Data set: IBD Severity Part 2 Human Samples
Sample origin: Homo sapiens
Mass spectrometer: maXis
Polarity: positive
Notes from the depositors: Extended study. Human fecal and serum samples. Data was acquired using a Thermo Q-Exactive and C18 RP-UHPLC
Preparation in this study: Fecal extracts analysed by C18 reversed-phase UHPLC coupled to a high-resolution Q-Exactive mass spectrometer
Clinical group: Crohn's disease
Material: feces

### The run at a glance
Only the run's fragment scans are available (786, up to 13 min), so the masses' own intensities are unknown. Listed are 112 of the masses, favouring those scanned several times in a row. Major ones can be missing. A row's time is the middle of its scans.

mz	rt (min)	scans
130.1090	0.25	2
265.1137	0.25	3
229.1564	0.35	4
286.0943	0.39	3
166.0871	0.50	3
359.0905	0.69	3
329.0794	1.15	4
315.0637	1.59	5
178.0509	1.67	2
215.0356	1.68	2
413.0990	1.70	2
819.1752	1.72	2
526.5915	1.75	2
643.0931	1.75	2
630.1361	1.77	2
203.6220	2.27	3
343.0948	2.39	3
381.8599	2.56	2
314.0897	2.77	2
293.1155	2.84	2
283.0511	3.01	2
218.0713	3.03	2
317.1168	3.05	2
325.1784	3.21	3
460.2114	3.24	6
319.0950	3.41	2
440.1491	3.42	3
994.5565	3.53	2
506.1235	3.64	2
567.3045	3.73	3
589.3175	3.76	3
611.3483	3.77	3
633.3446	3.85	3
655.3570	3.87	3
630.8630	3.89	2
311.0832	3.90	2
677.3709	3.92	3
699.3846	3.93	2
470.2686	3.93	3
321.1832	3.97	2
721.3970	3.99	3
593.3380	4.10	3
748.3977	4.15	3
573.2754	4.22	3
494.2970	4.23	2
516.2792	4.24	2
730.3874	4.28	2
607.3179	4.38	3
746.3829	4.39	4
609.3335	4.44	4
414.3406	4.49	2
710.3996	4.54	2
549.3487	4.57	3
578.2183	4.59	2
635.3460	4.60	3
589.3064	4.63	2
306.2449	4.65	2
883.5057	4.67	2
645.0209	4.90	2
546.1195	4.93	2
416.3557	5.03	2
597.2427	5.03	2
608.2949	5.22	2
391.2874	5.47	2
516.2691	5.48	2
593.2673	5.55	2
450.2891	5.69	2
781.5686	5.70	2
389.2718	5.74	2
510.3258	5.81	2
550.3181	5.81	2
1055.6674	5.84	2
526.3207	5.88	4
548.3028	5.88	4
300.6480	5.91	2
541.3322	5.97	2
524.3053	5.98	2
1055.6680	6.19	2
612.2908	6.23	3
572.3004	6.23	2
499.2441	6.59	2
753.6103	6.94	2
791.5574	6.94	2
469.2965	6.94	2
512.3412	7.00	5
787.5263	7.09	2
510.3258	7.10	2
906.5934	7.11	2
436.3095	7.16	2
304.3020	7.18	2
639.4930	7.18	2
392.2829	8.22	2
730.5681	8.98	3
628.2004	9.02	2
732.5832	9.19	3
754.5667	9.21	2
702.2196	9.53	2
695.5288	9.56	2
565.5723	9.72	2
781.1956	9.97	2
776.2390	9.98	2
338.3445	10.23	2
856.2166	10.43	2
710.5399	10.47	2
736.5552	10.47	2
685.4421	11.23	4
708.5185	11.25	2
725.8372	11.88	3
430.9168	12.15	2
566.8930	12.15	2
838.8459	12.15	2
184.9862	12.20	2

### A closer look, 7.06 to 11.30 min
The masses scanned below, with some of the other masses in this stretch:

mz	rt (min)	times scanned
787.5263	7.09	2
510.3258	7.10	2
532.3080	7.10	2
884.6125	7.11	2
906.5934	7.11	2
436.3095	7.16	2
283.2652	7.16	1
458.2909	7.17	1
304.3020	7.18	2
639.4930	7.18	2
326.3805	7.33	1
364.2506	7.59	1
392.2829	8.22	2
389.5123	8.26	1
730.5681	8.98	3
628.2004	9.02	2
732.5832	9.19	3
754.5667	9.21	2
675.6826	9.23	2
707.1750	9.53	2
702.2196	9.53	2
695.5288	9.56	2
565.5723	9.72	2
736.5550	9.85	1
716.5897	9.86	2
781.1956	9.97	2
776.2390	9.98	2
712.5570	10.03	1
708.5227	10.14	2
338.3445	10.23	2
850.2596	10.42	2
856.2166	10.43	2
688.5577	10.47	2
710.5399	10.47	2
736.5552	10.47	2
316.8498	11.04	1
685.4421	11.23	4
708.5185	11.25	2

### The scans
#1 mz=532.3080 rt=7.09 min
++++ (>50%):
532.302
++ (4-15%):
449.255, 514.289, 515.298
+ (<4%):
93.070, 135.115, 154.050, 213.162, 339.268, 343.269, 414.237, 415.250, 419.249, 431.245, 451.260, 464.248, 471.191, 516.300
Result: Ion formula C31H43NNaO5+; adduct and structure open. This ion alone may not settle the call.
Peak assignments: 532.302: precursor; 515.298: C31H42NNaO4+•; 514.289: C31H41NNaO4+; 449.255: C28H35NO4+•; 431.245: C28H33NO3+•; 414.237: C26H33NNaO2+; 213.162: C16H21+; 154.050: C7H8NO3+; 135.115: C10H15+; 93.070: C7H9+

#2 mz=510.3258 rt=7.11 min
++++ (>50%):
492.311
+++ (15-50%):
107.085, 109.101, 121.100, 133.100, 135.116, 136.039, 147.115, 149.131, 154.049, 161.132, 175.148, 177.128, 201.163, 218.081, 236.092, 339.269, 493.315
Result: Tentative composition C31H44NO5+.
Peak assignments: 201.163: C15H21+; 175.148: C13H19+; 161.132: C12H17+; 154.049: C7H8NO3+; 149.131: C11H17+; 147.115: C11H15+; 136.039: C7H6NO2+; 135.116: C10H15+; 133.100: C10H13+; 121.100: C9H13+; 109.101: C8H13+; 107.085: C8H11+
Possible structures for C31H45NO6 [M+H-H2O]+ (probability): CC(CCC(=O)Nc1ccc(O)c(C(=O)O)c1)C1CCC2C3CCC4CC(O)CCC4(C)C3CC(O)C12C (in silico) 20%; not listed 80%

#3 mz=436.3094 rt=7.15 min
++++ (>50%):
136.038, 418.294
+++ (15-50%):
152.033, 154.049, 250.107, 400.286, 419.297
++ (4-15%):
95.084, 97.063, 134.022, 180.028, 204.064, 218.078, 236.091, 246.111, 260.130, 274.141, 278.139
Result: C25H42NO5+; most likely C25H41NO5 as [M+H]+. No structure assigned. Likely class: Benzene and substituted derivatives.
Peak assignments: 418.294: C25H40NO4+; 250.107: C13H16NO4+; 236.091: C12H14NO4+; 204.064: C11H10NO3+; 180.028: C8H6NO4+; 154.049: C7H8NO3+; 152.033: C7H6NO3+; 136.038: C7H6NO2+; 95.084: C7H11+
Possible structures for C25H41NO5 [M+H]+ (probability): CCCCCCC(O)CCCCCCCCCCC(=O)Nc1ccc(O)c(C(=O)O)c1 (in silico) 21%; not listed 79%

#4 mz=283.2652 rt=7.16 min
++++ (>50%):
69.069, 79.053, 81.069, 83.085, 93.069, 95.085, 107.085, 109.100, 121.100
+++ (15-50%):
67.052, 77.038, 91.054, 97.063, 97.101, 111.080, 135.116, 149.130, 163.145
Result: [M+H]+ of FA 18:1, C18H34O2.
Peak assignments: 135.116: C10H15+; 121.100: C9H13+; 111.080: C7H11O+; 109.100: C8H13+; 107.085: C8H11+; 97.101: C7H13+; 97.063: C6H9O+; 95.085: C7H11+; 93.069: C7H9+; 91.054: C7H7+; 83.085: C6H11+; 81.069: C6H9+; 79.053: C6H7+; 77.038: C6H5+; 69.069: C5H9+

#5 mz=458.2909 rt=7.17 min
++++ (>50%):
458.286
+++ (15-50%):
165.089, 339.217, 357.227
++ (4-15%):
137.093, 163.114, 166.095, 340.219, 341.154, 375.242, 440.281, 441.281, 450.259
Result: Comes out with scan 3, and the two masses fit one molecule, C25H41NO5, as [M+H]+ there and [M+Na]+ here. That would make the ion C25H41NNaO5+.
Peak assignments: 458.286: precursor; 441.281: C25H40NNaO4+•; 339.217: C22H29NO2+•; 165.089: C10H13O2+; 137.093: C7H14NaO+

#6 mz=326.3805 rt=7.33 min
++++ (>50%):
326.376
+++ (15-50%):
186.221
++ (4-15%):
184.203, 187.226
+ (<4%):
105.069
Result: Ion formula C22H48N+; adduct and structure open. Likely class: Organonitrogen compounds.
Peak assignments: 326.376: precursor; 186.221: C12H28N+

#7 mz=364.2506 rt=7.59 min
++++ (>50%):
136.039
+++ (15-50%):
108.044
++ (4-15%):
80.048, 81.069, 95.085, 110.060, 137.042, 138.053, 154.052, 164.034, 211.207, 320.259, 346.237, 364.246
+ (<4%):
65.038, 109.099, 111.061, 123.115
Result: Ion formula C21H34NO4+; adduct and structure open. Likely class: Benzene and substituted derivatives.
Peak assignments: 364.246: precursor; 346.237: C21H32NO3+; 164.034: C8H6NO3+; 138.053: C7H8NO2+; 136.039: C7H6NO2+; 110.060: C6H8NO+; 108.044: C6H6NO+; 95.085: C7H11+; 81.069: C6H9+

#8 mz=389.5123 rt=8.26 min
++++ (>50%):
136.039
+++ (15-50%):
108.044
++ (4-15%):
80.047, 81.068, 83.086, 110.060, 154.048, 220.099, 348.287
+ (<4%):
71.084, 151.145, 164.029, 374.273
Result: Low-mass fragments fit 110.060 C6H8NO+, 108.044 C6H6NO+. No formula scored well. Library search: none.

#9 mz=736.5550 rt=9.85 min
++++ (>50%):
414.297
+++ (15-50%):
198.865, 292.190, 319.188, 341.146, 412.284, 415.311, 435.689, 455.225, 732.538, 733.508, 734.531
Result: Tentative composition C46H74NO6+.

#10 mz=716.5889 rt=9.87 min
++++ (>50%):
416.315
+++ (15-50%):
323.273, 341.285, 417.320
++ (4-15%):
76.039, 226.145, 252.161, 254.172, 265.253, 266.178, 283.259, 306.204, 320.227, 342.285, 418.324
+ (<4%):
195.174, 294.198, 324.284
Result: Tentative composition C44H78NO6+. This ion alone may not settle the call.
Peak assignments: 416.315: C26H42NO3+; 323.273: C24H35+; 306.204: C18H28NO3+; 76.039: C2H6NO2+

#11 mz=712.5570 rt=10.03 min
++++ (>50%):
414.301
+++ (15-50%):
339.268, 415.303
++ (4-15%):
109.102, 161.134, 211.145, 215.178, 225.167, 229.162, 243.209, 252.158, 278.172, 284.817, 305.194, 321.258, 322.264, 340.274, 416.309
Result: Ion formula C44H74NO6+; adduct and structure open.

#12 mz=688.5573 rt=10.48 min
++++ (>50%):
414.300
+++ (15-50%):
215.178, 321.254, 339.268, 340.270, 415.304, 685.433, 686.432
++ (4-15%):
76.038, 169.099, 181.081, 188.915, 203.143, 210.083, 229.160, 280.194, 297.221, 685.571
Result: Tentative composition C42H74NO6+.

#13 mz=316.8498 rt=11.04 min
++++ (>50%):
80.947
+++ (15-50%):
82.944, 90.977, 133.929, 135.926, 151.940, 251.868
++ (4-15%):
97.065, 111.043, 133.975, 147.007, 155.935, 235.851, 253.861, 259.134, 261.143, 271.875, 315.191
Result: Reads as inorganic or metal-containing ion.

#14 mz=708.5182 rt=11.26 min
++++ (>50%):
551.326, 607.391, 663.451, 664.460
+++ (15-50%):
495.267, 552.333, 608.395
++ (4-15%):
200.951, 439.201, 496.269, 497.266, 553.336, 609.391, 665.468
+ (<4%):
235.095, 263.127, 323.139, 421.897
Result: Precursor loses C2H7N to 663.451. Formula candidates: C51H66NO+ 0.13. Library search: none.

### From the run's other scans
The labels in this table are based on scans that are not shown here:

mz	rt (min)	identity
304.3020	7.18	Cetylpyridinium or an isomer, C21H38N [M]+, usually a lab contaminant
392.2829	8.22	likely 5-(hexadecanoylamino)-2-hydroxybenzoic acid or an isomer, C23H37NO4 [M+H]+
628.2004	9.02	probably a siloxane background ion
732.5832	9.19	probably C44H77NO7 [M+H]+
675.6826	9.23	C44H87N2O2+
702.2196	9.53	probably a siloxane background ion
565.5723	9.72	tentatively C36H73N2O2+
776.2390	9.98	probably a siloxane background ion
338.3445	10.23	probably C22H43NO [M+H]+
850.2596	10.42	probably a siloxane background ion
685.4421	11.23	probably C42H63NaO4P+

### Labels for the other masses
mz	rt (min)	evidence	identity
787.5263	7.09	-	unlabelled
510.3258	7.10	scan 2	tentatively C31H44NO5+
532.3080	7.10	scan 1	probably C31H43NNaO5+
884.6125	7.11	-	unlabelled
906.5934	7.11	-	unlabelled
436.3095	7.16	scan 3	probably C25H41NO5 [M+H]+
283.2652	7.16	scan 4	FA 18:1, C18H34O2 [M+H]+
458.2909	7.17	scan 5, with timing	probably [M+Na]+ of the molecule that gives 436.3095 (C25H41NO5)
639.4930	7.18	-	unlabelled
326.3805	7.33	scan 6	C22H48N+
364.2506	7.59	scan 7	C21H34NO4+
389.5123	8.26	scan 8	unlabelled
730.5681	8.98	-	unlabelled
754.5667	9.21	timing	probably [M+Na]+ of the molecule that gives 732.5832 (C44H77NO7)
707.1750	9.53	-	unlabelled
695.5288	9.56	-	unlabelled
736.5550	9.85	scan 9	tentatively C46H74NO6+
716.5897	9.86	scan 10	tentatively C44H78NO6+
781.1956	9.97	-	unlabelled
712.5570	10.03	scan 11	probably C44H74NO6+
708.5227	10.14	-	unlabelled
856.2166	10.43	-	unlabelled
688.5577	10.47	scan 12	tentatively C42H74NO6+
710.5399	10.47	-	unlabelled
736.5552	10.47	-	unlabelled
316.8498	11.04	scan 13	probably an inorganic or metal-containing ion
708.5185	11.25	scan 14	unlabelled

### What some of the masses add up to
- At 7.16 min, 2 masses probably come from one molecule, C25H41NO5: 436.3095 [M+H]+ and 458.2909 [M+Na]+.
- At 9.19 min, 2 masses probably come from one molecule, C44H77NO7: 732.5832 [M+H]+ and 754.5667 [M+Na]+.